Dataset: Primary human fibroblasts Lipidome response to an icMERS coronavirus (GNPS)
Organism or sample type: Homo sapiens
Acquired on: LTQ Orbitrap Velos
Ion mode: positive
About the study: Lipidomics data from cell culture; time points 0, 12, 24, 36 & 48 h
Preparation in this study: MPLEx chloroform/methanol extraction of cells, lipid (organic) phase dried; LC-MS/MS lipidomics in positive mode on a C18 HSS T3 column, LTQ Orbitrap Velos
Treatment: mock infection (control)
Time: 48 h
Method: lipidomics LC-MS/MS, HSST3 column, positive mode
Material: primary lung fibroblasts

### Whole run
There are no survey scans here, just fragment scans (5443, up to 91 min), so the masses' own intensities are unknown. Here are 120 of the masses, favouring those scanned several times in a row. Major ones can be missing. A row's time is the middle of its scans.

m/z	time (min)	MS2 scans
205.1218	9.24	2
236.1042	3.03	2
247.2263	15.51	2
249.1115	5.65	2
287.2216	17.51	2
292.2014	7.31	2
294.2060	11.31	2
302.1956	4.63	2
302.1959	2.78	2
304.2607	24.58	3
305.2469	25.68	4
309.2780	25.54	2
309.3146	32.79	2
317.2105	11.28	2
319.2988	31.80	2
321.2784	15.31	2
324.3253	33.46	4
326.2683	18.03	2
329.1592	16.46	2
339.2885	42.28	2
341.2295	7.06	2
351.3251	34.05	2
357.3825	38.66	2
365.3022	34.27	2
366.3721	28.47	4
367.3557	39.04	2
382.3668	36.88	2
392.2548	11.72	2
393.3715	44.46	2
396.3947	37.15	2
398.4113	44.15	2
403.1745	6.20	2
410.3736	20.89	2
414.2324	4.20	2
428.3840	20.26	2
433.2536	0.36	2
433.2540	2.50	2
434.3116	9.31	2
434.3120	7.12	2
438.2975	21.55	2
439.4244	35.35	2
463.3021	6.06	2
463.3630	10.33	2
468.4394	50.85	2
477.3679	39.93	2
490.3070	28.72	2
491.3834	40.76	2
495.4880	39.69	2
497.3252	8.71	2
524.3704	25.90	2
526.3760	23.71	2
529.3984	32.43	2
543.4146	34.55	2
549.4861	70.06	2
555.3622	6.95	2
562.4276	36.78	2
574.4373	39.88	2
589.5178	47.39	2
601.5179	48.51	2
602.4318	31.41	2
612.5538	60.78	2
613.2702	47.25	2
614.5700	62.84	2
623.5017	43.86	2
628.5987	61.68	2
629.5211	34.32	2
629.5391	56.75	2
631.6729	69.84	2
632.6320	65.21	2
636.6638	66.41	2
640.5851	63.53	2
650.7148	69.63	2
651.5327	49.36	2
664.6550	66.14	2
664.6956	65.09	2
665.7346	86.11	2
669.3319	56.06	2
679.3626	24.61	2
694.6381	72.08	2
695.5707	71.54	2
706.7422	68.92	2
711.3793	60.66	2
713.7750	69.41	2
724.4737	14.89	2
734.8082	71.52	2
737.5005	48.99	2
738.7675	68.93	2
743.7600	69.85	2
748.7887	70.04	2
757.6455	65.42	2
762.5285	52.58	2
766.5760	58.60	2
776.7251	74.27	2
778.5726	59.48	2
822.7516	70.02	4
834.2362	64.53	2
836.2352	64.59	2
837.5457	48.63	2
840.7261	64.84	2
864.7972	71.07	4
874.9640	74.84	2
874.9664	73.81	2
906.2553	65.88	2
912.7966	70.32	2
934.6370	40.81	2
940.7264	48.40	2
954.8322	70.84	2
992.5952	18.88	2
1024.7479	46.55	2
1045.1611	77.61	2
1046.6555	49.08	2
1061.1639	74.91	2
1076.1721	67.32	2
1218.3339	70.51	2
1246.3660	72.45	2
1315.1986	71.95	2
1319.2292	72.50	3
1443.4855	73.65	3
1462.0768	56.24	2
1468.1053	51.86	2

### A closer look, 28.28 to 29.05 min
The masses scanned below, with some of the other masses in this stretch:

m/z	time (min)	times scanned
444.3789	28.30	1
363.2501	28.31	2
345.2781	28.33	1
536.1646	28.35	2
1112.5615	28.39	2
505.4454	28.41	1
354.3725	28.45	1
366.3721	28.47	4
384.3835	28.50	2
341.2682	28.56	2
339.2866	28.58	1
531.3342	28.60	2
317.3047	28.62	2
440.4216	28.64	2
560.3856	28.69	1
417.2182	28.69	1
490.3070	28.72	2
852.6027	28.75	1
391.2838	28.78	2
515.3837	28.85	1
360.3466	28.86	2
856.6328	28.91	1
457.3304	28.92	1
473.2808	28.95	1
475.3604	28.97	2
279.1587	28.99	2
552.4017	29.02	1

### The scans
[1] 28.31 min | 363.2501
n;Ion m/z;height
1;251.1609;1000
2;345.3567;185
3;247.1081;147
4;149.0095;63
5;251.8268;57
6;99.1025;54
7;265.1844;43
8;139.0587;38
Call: Likely Bis(2-ethylhexyl), CCCCC(CC)COC(=O)C=CC(=O)OCC(CC)CCCC (C20H36O4, [M+Na]+). Confidence 0.71. Class: Fatty Acyls. A better scan would help confirm this.
Possible structures for C20H36O4 [M+Na]+ (probability): Bis(2-ethylhexyl), CCCCC(CC)COC(=O)C=CC(=O)OCC(CC)CCCC: 0.71 | 2-Butenedioic acid (2Z)-, dioctyl ester, CCCCCCCCOC(=O)C=CC(=O)OCCCCCCCC: 0.06 | bis(6-methylheptyl) (Z)-but-2-enedioate, CC(C)CCCCCOC(=O)C=CC(=O)OCCCCCC(C)C: 0.03 | something else: 0.20
Fragment ions: 251.1609 C13H24NaO3+

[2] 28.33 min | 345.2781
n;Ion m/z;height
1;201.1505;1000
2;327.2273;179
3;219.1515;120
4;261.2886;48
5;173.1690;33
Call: Tentative composition C23H37O2+. A better scan would help confirm this. Much of the strong signal is not assigned to this ion.

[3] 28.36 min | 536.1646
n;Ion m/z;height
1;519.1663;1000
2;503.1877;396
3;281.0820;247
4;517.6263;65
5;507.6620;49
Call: Likely siloxane background ion. A better scan would help confirm this. Confidence 0.93.

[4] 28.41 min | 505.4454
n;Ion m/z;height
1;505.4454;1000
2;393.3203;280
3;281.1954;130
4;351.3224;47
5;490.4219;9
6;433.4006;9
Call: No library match. Formula candidates: C29H61O6+ 0.47.

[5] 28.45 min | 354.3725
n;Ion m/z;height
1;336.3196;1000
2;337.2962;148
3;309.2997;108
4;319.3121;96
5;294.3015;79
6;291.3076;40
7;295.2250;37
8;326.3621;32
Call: Tentative composition C23H48NO+. A better scan would help confirm this. Much of the strong signal is not assigned to this ion.

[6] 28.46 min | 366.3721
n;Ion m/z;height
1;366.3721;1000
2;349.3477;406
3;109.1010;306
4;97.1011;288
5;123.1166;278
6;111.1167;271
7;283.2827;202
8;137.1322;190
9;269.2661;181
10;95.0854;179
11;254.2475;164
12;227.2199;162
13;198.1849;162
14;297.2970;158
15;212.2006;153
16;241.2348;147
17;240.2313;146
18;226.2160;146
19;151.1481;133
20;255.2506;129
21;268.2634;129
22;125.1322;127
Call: Ion C24H48NO+, likely [M+H]+ of C24H47NO; structure open. Confidence 0.94.
Fragment ions: 366.3721 C24H48NO+ precursor | 349.3477 C24H45O+ (NH3 lost) | 268.2634 C17H34NO+ (C7H14 lost) | 254.2475 C16H32NO+ | 240.2313 C15H30NO+ | 226.2160 C14H28NO+ | 212.2006 C13H26NO+ | 198.1849 C12H24NO+ | 151.1481 C11H19+ | 137.1322 C10H17+ | 125.1322 C9H17+ | 123.1166 C9H15+ | 111.1167 C8H15+ | 109.1010 C8H13+ | 97.1011 C7H13+ | 95.0854 C7H11+

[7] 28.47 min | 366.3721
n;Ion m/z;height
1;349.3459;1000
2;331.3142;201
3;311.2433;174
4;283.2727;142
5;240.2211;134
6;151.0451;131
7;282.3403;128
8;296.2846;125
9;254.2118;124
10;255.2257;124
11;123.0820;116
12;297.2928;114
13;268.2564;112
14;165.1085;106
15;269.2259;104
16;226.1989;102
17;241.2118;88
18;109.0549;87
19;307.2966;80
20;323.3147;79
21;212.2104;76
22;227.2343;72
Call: Tentative composition C24H48NO+. Much of the strong signal is not assigned to this ion.

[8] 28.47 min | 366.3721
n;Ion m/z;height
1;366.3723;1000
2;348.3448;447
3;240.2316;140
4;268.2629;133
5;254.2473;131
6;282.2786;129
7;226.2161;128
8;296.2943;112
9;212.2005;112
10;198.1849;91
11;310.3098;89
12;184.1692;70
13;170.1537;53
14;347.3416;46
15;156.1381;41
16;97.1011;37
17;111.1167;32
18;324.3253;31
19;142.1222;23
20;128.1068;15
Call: The ion is C24H48NO+. Confidence 1.00. Class: Fatty Acyls.
Fragment ions: 366.3723 C24H48NO+ precursor | 324.3253 C21H42NO+ (C3H6 lost) | 310.3098 C20H40NO+ (C4H8 lost) | 296.2943 C19H38NO+ (C5H10 lost) | 282.2786 C18H36NO+ (C6H12 lost) | 268.2629 C17H34NO+ (C7H14 lost) | 254.2473 C16H32NO+ | 240.2316 C15H30NO+ | 226.2161 C14H28NO+ | 212.2005 C13H26NO+ | 198.1849 C12H24NO+ | 184.1692 C11H22NO+ | 170.1537 C10H20NO+ | 156.1381 C9H18NO+ | 142.1222 C8H16NO+ | 111.1167 C8H15+ | 97.1011 C7H13+

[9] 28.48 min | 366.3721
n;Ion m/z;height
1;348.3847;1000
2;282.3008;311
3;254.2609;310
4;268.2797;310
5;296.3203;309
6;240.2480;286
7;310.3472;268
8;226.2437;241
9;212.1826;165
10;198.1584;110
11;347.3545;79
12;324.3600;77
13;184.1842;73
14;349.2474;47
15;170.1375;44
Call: The ion is C24H48NO+. A better scan would help confirm this. Much of the strong signal is not assigned to this ion.

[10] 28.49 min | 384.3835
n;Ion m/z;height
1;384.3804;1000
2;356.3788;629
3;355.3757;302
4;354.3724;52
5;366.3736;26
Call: Tentative composition C24H50NO2+.

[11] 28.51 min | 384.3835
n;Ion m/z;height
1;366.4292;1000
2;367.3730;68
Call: Tentative composition C24H50NO2+. A better scan would help confirm this. Much of the strong signal is not assigned to this ion.

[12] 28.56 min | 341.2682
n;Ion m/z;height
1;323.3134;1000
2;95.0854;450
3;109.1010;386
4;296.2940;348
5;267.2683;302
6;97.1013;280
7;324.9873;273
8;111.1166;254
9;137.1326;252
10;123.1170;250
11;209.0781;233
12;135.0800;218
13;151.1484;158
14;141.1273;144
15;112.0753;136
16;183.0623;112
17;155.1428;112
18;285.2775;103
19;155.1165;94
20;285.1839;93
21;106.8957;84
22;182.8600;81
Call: Tentative composition C20H37O4+. This ion alone may not settle the call. Confidence 0.74.
Fragment ions: 285.2775 C18H37O2+ (C2O2 lost) | 267.2683 C18H35O+ (C2H2O3 lost) | 155.1428 C10H19O+ | 151.1484 C11H19+ | 141.1273 C9H17O+ | 137.1326 C10H17+ | 135.0800 C9H11O+ | 123.1170 C9H15+ | 111.1166 C8H15+ | 109.1010 C8H13+ | 97.1013 C7H13+ | 95.0854 C7H11+

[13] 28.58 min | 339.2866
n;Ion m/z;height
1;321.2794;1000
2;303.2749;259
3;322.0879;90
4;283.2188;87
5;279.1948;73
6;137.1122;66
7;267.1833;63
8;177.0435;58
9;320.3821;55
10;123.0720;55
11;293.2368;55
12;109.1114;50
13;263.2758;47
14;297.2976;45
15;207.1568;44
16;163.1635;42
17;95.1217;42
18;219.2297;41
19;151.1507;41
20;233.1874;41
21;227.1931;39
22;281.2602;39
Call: The ion is C19H40NaO3+. This ion alone may not settle the call.

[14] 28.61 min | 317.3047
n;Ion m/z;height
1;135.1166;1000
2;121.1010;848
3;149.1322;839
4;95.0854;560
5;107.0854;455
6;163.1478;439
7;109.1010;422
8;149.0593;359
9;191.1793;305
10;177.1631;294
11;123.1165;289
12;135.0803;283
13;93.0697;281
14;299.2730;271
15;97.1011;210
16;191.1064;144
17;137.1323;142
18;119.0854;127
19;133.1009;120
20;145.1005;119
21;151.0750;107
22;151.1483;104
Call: Tentatively the lipid MG O-16:0 (C19H40O3, [M+H]+). Confidence 0.59.
Fragment ions: 163.1478 C12H19+ | 151.1483 C11H19+ | 149.1322 C11H17+ | 137.1323 C10H17+ | 135.1166 C10H15+ | 123.1165 C9H15+ | 121.1010 C9H13+ | 109.1010 C8H13+ | 107.0854 C8H11+ | 97.1011 C7H13+ | 95.0854 C7H11+ | 93.0697 C7H9+

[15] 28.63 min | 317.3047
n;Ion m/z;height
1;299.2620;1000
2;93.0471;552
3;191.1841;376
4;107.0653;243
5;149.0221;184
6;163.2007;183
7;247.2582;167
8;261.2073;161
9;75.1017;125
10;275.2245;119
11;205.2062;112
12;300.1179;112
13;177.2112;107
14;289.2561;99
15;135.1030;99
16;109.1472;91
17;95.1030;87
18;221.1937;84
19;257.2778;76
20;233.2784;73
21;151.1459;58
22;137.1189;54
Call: The ion is C19H41O3+. A better scan would help confirm this. Much of the strong signal is not assigned to this ion.

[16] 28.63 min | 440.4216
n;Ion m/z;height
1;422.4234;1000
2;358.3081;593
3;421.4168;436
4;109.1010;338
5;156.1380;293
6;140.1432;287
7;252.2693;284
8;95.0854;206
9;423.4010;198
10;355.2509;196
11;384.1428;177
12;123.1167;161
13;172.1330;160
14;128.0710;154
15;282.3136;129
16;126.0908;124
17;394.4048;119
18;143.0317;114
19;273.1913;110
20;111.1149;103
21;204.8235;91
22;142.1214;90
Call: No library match. Formula: undetermined. Small ions: 140.1432 C9H18N+, 128.0710 C6H10NO2+, 123.1167 C9H15+, 109.1010 C8H13+, 95.0854 C7H11+.

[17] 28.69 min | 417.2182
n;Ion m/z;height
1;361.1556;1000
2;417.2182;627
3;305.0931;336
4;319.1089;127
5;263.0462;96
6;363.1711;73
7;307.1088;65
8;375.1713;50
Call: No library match. Formula candidates: C24H34O4P+ 0.22. Mass differences fit C4H8 to 361.1556.

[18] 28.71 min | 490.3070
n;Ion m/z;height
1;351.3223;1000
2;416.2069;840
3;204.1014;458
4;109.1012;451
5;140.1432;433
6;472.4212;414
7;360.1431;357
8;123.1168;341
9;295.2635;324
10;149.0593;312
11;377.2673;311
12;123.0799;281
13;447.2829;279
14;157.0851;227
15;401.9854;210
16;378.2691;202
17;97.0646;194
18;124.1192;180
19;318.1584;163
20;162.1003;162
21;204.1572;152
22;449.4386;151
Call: Tentative composition C28H45NO4P+. This ion alone may not settle the call.

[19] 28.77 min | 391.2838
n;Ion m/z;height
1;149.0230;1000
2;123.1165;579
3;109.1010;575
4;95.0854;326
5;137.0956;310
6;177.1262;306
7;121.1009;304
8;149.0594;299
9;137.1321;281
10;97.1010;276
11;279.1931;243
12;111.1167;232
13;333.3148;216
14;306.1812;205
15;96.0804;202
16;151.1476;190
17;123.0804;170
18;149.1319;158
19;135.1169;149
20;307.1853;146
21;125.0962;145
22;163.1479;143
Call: Ion C24H39O4+, likely [M+H]+ of C24H38O4; structure open. Confidence 0.92.
Fragment ions: 306.1812 C18H26O4+• | 177.1262 C12H17O+ | 163.1479 C12H19+ | 151.1476 C11H19+ | 149.1319 C11H17+ | 149.0594 C9H9O2+ | 149.0230 C8H5O3+ | 137.1321 C10H17+ | 137.0956 C9H13O+ | 135.1169 C10H15+ | 125.0962 C8H13O+ | 123.1165 C9H15+ | 123.0804 C8H11O+ | 121.1009 C9H13+ | 111.1167 C8H15+ | 109.1010 C8H13+ | 97.1010 C7H13+ | 95.0854 C7H11+

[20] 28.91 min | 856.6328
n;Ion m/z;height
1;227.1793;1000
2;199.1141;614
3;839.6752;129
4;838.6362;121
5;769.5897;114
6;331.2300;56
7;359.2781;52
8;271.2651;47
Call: Likely CCCCCCCCCCCC(=O)OCCOCCOCCOCCOCCOCCOCCOCCOCCOCCOCCOC(=O)CCCCCCCCC or a close isomer (C44H86O14, [M+NH4]+). A better scan would help confirm this. Confidence 0.72.
Fragment ions: 359.2781 C20H39O5+ | 227.1793 C17H23+

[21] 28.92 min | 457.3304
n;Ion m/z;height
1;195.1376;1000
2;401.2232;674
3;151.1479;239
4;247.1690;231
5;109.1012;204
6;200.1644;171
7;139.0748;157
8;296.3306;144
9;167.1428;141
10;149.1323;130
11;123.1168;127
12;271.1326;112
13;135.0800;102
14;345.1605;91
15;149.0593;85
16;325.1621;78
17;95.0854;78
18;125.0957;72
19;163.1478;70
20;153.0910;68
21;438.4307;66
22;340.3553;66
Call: Tentative composition C29H45O4+. This spectrum alone may not be enough to confirm it. Confidence 0.55.
Fragment ions: 271.1326 C17H19O3+ | 247.1690 C16H23O2+ | 195.1376 C12H19O2+ | 167.1428 C11H19O+ | 163.1478 C12H19+ | 153.0910 C9H13O2+ | 151.1479 C11H19+ | 149.1323 C11H17+ | 149.0593 C9H9O2+ | 139.0748 C8H11O2+ | 135.0800 C9H11O+ | 125.0957 C8H13O+ | 123.1168 C9H15+ | 109.1012 C8H13+ | 95.0854 C7H11+

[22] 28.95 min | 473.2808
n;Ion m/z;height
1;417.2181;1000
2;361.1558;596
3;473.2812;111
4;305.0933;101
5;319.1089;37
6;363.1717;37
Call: Ion C28H42O4P+, likely [M+H]+ of C28H41O4P; structure open. Confidence 0.92. Class: Organic phosphoric acids and derivatives.
Possible structures for C28H41O4P [M+H]+ (probability): CC(C)(C)c1cc2c(c(C(C)(C)C)c1)OP(=O)(O)Oc1c-2cc(C(C)(C)C)cc1C(C)(C)C: 0.40 | CCCc1cc2c(c(C(C)(C)C)c1)OP(=O)(O)Oc1c(cc(CCC)cc1C(C)(C)C)CC2: 0.03 | something else: 0.57
Fragment ions: 473.2812 C28H42O4P+ precursor | 417.2181 C24H34O4P+ (C4H8 lost) | 361.1558 C20H26O4P+ | 305.0933 C16H18O4P+

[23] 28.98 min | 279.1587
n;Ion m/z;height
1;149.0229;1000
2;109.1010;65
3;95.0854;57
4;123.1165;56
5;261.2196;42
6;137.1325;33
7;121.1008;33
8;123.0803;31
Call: Ion C16H23O4+, likely [M+H]+ of C16H22O4; structure open. Confidence 0.95.
Fragment ions: 149.0229 C8H5O3+ | 123.1165 C9H15+ | 109.1010 C8H13+ | 95.0854 C7H11+

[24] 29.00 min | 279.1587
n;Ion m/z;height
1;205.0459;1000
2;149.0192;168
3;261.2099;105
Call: Tentative composition C16H23O4+. Much of the strong signal is not assigned to this ion.

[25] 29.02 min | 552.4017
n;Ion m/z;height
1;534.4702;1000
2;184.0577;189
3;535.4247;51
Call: Tentative composition C28H59NO7P+. Much of the strong signal is not assigned to this ion.

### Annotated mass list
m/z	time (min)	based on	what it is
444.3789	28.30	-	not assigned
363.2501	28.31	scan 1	likely Bis(2-ethylhexyl), C20H36O4 [M+Na]+, usually a lab contaminant
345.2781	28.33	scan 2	tentatively C23H37O2+ (the spectrum may be mixed)
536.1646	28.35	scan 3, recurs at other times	probably a siloxane background ion (perhaps background, or a peak's tail)
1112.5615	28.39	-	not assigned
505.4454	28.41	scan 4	not assigned
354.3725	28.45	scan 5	tentatively C23H48NO+ (the spectrum may be mixed)
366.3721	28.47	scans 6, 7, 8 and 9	probably C24H47NO [M+H]+
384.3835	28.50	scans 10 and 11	tentatively C24H50NO2+
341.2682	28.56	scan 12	tentatively C20H37O4+
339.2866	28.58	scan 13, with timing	probably [M+Na]+ of the molecule that gives 317.3047 (tentatively MG O-16:0)
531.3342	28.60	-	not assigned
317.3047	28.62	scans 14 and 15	tentatively MG O-16:0, C19H40O3 [M+H]+
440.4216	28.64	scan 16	not assigned
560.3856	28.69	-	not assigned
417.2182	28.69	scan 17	not assigned
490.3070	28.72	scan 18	tentatively C28H45NO4P+
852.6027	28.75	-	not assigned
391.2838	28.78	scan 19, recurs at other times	probably C24H38O4 [M+H]+ (perhaps background, or a peak's tail)
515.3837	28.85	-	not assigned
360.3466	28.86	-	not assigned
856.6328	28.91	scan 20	likely CCCCCCCCCCCC(=O)OCCOCCOCCOCCOCCOCCOCCOCCOCCOCCOCCOC(=O)CCCCCCCCC or an isomer, C44H86O14 [M+NH4]+, usually a lab contaminant
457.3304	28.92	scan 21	tentatively C29H45O4+
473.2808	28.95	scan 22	probably C28H41O4P [M+H]+
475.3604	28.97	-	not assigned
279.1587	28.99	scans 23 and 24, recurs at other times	probably C16H22O4 [M+H]+ (perhaps background, or a peak's tail)
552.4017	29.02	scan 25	tentatively C28H59NO7P+ (the spectrum may be mixed)

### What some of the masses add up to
- At 28.62 min, 2 masses probably come from one molecule, tentatively MG O-16:0 (C19H40O3): 317.3047 [M+H]+ and 339.2866 [M+Na]+.